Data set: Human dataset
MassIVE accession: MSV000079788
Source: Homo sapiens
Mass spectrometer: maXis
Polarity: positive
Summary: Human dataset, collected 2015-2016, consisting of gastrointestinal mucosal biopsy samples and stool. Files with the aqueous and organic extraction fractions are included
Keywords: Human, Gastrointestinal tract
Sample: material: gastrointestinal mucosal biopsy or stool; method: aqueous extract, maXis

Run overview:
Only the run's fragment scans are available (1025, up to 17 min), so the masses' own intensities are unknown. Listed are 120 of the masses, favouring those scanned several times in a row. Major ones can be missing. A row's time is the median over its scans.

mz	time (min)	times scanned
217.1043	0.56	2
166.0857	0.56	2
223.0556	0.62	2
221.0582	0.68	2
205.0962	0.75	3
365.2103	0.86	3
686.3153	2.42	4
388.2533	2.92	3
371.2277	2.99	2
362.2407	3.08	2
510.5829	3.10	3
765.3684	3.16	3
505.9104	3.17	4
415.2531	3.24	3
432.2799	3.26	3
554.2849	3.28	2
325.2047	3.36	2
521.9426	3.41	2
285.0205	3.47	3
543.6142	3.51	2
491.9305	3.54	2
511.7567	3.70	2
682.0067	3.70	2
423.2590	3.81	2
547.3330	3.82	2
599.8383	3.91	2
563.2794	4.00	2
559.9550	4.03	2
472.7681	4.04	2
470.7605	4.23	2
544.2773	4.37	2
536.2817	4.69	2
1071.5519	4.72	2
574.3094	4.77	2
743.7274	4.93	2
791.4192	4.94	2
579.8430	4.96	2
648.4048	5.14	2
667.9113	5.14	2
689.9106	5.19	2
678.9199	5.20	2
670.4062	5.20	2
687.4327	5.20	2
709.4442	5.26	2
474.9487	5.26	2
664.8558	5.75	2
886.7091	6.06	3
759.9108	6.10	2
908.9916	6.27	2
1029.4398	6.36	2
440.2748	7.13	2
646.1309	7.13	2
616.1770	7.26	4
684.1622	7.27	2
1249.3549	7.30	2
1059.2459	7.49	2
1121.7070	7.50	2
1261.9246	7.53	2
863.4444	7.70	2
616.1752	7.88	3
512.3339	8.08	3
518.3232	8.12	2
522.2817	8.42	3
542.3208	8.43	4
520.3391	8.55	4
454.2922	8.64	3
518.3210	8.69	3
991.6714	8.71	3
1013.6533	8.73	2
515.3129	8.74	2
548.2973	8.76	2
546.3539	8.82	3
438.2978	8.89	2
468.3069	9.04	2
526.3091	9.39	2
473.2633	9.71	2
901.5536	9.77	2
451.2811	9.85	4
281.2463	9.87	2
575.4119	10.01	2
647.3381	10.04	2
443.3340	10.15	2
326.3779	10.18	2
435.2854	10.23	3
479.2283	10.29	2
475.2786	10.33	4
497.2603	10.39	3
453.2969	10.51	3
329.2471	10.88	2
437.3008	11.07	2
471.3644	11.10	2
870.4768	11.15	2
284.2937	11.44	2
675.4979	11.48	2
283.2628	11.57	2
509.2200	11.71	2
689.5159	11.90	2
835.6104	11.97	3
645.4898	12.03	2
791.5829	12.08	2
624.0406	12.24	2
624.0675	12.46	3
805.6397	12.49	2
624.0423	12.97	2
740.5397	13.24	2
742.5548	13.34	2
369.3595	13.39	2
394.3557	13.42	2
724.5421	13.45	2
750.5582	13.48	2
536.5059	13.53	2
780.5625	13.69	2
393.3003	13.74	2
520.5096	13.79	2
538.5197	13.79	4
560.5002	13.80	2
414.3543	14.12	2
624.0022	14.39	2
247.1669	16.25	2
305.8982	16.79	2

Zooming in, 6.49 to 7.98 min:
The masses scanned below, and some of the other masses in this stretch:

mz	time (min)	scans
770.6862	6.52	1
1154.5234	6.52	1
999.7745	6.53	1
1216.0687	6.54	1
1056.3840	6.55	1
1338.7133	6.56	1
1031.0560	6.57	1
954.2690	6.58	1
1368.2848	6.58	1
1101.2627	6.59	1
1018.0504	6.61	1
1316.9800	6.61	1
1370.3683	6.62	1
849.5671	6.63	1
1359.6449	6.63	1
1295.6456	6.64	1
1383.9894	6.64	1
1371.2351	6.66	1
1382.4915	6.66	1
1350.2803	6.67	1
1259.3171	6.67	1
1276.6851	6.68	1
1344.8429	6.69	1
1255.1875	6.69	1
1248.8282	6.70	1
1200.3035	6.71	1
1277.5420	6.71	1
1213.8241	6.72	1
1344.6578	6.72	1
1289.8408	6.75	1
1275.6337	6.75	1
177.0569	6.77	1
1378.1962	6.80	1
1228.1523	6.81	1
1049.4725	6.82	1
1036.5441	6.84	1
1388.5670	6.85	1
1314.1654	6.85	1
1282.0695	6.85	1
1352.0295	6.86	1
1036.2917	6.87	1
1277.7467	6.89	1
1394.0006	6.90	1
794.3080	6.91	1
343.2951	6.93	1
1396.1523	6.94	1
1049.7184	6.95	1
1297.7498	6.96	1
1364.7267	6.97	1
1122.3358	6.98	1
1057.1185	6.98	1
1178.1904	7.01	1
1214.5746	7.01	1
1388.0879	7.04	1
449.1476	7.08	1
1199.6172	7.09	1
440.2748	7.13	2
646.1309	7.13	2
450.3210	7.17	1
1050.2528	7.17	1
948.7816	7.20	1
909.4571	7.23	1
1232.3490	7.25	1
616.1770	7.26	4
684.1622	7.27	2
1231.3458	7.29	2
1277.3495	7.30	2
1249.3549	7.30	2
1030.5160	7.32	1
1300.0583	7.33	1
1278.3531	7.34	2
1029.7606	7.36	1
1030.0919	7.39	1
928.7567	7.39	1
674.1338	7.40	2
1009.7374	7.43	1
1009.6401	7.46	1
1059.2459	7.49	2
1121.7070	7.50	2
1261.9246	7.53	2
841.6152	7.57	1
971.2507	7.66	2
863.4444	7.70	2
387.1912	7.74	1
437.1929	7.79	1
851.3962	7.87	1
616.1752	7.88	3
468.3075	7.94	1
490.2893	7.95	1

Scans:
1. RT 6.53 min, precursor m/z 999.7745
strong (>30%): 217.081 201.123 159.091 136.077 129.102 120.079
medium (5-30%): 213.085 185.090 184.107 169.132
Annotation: Formula: undetermined. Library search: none.

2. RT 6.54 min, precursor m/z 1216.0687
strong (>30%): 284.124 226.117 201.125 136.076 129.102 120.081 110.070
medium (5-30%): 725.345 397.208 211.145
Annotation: Formula: undetermined. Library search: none.

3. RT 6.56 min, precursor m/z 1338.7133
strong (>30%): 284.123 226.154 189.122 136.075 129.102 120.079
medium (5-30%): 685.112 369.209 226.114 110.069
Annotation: Formula: undetermined. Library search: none.

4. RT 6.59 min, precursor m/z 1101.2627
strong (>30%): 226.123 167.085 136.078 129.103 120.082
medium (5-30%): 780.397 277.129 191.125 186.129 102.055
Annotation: Small ions: 102.055 C4H8NO2+. Formula: undetermined. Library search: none.

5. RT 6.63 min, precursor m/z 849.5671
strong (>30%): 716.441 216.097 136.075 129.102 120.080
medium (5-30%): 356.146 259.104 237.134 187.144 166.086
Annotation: Formula: undetermined. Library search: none.

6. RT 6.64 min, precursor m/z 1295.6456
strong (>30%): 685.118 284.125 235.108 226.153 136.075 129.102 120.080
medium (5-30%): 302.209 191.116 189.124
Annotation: Formula: undetermined. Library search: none.

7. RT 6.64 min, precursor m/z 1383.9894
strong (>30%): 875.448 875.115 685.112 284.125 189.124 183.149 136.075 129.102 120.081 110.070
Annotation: Formula: undetermined. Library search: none.

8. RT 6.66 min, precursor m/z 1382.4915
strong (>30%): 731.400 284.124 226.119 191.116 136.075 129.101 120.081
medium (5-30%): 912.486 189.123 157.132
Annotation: Formula: undetermined. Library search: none.

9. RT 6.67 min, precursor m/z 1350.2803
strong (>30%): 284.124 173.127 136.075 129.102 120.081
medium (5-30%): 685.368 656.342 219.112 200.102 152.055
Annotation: Formula: undetermined. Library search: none.

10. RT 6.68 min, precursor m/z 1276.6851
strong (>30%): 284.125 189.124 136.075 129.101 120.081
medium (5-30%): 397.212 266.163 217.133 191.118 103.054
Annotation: Small ions: 103.054 C8H7+. Formula: undetermined. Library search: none.

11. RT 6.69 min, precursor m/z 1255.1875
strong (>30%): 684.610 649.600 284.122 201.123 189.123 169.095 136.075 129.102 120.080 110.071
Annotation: Formula: undetermined. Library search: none.

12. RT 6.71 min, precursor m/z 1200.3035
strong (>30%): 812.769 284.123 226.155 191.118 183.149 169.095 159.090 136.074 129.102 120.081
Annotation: Formula: undetermined. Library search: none.

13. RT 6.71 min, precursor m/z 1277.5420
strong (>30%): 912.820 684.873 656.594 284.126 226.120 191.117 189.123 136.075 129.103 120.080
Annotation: Formula: undetermined. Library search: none.

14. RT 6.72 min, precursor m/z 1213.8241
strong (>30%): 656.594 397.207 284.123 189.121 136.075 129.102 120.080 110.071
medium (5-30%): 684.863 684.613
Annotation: Formula: undetermined. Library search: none.

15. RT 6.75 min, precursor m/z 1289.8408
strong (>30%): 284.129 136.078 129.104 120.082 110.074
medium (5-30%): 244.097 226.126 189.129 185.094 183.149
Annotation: Tentative composition C62H114N12NaO15+. Another ion of the same compound would help confirm this.
Annotated peaks: 183.149 C10H19N2O+

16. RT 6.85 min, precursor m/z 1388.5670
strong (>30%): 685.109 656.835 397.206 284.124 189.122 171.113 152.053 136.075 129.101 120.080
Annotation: Tentatively Urotensin-II, CC(C)C(NC(=O)C1CSSCC(NC(=O)C(CC(=O)O)NC(=O)C2CCCN2C(=O)C(NC(=O)C(N)CCC(=O)O)C(C)O)C(=O)NC(Cc2ccccc2)C(=O)NC(Cc2c[nH]c3ccccc23)C(=O)NC(CCCCN)C(=O)NC(Cc2ccc(O)cc2)C(=O)N1)C(=O)O or a related isomer (C64H85N13O18S2, [M+H]+).
Ranked candidates for C64H85N13O18S2 [M+H]+: Urotensin-II, CC(C)C(NC(=O)C1CSSCC(NC(=O)C(CC(=O)O)NC(=O)C2CCCN2C(=O)C(NC(=O)C(N)CCC(=O)O)C(C)O)C(=O)NC(Cc2ccccc2)C(=O)NC(Cc2c[nH]c3ccccc23)C(=O)NC(CCCCN)C(=O)NC(Cc2ccc(O)cc2)C(=O)N1)C(=O)O, p=0.40; other, p=0.60
Annotated peaks: 189.122 C8H17N2O3+; 171.113 C8H15N2O2+; 152.053 C8H10NS+; 136.075 C8H10NO+

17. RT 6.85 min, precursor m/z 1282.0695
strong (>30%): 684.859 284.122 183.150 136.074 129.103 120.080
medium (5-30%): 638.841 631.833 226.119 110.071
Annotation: Formula: undetermined. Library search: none.

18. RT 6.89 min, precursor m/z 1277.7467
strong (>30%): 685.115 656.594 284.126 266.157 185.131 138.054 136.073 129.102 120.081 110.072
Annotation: Formula: undetermined. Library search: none.

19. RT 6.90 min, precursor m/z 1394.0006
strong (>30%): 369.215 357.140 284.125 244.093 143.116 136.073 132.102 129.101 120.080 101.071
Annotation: Small ions: 101.071 C4H9N2O+. Formula: undetermined. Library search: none.

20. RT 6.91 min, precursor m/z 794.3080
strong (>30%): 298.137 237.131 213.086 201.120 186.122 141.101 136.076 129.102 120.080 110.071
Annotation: Formula: undetermined. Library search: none.

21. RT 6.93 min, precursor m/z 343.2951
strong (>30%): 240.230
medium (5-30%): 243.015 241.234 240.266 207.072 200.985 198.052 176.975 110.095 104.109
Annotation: Tentative composition C19H39N2O3+.
Annotated peaks: 240.266 C16H34N+; 240.230 C15H30NO+; 110.095 C7H12N+

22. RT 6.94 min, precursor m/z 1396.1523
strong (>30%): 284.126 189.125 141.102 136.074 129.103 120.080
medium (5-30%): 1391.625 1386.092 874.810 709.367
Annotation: Formula: undetermined. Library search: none.

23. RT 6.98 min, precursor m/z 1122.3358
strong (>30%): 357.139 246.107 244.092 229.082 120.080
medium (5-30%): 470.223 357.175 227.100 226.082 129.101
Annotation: Formula: undetermined. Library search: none.

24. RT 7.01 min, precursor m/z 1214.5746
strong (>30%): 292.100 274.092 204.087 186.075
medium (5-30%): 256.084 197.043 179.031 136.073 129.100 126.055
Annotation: Formula: undetermined. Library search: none.

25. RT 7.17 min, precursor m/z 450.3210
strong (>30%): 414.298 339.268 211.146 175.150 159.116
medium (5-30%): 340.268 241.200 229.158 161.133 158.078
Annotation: Ion C26H44NO5+, likely [M+H]+ of C26H43NO5; structure open.
Ranked candidates for C26H43NO5 [M+H]+: glycodeoxycholic acid, CC(CCC(=O)NCC(=O)O)C1CCC2C3CCC4CC(O)CCC4(C)C3CC(O)C12C, p=0.28; other, p=0.72
Annotated peaks: 414.298 C26H40NO3+ (2 H2O lost); 339.268 C24H35O+; 229.158 C16H21O+; 211.146 C16H19+; 161.133 C12H17+; 159.116 C12H15+

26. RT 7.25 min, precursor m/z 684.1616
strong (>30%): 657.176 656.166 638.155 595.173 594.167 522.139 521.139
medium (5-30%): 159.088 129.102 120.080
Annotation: Neutral losses: CO to 656.166, CH2O2 to 638.155. Formula: undetermined. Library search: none.

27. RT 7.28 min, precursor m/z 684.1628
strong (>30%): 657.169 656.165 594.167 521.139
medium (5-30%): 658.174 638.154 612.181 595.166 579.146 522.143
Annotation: Neutral losses: CO to 656.165, CH2O2 to 638.154. Formula candidates: C22H38NO21S+, score 0.39. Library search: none.

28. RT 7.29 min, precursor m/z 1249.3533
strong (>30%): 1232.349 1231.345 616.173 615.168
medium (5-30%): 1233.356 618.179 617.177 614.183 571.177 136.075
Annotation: Neutral losses: H2O to 1231.345. Formula: undetermined. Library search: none.

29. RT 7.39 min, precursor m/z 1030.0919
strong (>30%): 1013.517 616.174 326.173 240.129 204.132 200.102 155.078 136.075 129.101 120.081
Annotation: Formula: undetermined. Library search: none.

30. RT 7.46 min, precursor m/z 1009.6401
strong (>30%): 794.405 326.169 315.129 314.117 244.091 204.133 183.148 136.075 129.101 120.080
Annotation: Formula: undetermined. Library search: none.

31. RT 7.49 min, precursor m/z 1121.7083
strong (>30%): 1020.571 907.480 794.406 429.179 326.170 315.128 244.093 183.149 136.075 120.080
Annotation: Formula: undetermined. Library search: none.

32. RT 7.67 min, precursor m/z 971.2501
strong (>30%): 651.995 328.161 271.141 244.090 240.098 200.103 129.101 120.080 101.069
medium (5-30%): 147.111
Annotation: Small ions: 147.111 C6H15N2O2+, 101.069 C4H9N2O+. Formula: undetermined. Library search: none.

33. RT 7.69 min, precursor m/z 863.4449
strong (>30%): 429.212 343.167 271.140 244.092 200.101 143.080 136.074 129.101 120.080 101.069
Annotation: Small ions: 101.069 C4H9N2O+. Formula: undetermined. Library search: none.

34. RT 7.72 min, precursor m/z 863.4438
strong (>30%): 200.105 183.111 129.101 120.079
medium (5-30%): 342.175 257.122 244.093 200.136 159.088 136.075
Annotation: Formula: undetermined. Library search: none.

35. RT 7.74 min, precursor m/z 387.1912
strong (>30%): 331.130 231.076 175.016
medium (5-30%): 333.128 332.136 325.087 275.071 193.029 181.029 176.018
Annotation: Likely C#CCCCCC(=O)NC(=O)CC(NC(=O)CCc1ccc(C)cc1)C(=O)O or a close isomer (C21H26N2O5, [M+H]+). A better scan would help confirm this.
Ranked candidates for C21H26N2O5 [M+H]+: C#CCCCCC(=O)NC(=O)CC(NC(=O)CCc1ccc(C)cc1)C(=O)O, p=0.31; other, p=0.69
Annotated peaks: 331.130 C17H19N2O5+ (C4H8 lost); 231.076 C12H11N2O3+

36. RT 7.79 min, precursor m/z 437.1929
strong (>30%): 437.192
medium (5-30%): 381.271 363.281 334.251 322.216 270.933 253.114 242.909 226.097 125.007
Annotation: Tentative composition C24H30NaO6+. A better scan would help confirm this.

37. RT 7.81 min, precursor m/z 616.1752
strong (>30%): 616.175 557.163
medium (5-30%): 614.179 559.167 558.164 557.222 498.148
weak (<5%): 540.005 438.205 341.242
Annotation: Formula: undetermined. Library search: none.

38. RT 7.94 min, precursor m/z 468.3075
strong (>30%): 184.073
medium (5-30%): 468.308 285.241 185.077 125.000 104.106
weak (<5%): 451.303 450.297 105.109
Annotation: Fragments are those of a lysophosphatidylcholine. Mass fits LPC 14:0, C22H46NO7P, as [M+H]+.
Annotated peaks: 468.308 C22H47NO7P+ (precursor); 285.241 C17H33O3+; 184.073 C5H15NO4P+; 125.000 C2H6O4P+; 104.106 C5H14NO+

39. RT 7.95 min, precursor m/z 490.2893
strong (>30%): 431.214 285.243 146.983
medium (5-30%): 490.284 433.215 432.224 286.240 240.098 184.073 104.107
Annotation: Elutes with scan 38, and the two masses fit one molecule, C22H46NO7P, as [M+H]+ there and [M+Na]+ here. Probably LPC 14:0, C22H46NO7P, as [M+Na]+.
Annotated peaks: 490.284 C22H46NNaO7P+ (precursor); 431.214 C19H37NaO7P+ (C3H9N lost); 104.107 C5H14NO+

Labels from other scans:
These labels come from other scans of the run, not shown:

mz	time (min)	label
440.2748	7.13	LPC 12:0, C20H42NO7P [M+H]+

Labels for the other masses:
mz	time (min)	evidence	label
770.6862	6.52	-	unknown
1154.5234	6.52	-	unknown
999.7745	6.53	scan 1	unknown
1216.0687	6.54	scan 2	unknown
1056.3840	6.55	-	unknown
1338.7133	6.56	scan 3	unknown
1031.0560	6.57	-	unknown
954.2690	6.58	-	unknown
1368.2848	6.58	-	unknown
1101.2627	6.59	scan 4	unknown
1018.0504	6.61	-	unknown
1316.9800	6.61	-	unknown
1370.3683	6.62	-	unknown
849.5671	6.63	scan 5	unknown
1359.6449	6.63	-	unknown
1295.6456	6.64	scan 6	unknown
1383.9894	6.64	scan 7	unknown
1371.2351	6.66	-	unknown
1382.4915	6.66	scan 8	unknown
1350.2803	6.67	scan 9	unknown
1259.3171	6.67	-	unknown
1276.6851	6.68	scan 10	unknown
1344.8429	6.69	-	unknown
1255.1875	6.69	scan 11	unknown
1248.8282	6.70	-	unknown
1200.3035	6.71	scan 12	unknown
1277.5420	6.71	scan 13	unknown
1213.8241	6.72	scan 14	unknown
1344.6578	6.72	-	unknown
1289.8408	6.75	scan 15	tentatively C62H114N12NaO15+
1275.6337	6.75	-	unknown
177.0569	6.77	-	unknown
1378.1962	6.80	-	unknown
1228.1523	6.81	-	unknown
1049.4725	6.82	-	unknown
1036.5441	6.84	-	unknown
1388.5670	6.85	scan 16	tentatively Urotensin-II or an isomer, C64H85N13O18S2 [M+H]+
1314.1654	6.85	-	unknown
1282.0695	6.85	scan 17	unknown
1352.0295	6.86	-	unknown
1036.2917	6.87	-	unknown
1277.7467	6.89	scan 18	unknown
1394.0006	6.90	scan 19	unknown
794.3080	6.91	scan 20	unknown
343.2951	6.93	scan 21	tentatively C19H39N2O3+
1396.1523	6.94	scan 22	unknown
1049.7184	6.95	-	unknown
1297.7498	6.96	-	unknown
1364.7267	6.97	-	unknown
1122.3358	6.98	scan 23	unknown
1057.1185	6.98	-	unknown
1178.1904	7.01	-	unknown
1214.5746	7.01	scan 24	unknown
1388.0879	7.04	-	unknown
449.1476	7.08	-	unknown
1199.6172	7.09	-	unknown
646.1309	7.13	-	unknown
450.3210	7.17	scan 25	probably C26H43NO5 [M+H]+
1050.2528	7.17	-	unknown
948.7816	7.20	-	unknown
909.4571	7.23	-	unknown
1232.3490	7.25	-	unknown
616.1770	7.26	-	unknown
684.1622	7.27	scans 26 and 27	unknown
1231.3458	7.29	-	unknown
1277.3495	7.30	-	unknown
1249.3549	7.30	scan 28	unknown
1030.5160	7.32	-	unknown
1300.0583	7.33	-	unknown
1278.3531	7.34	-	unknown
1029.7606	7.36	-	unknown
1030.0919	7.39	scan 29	unknown
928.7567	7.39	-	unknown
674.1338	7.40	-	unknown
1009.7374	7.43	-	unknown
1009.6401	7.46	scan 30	unknown
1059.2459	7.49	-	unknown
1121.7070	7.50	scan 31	unknown
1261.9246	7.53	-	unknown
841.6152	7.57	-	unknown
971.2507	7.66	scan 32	unknown
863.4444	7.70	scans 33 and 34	unknown
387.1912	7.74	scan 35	likely C#CCCCCC(=O)NC(=O)CC(NC(=O)CCc1ccc(C)cc1)C(=O)O or an isomer, C21H26N2O5 [M+H]+
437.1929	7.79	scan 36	tentatively C24H30NaO6+
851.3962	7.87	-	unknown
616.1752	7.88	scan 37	unknown
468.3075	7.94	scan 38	LPC 14:0, C22H46NO7P [M+H]+
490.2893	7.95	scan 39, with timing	probably [M+Na]+ of the molecule that gives 468.3075 (LPC 14:0)

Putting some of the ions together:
- At 7.94 min, 2 masses probably come from one molecule, LPC 14:0 (C22H46NO7P): 468.3075 [M+H]+ and 490.2893 [M+Na]+.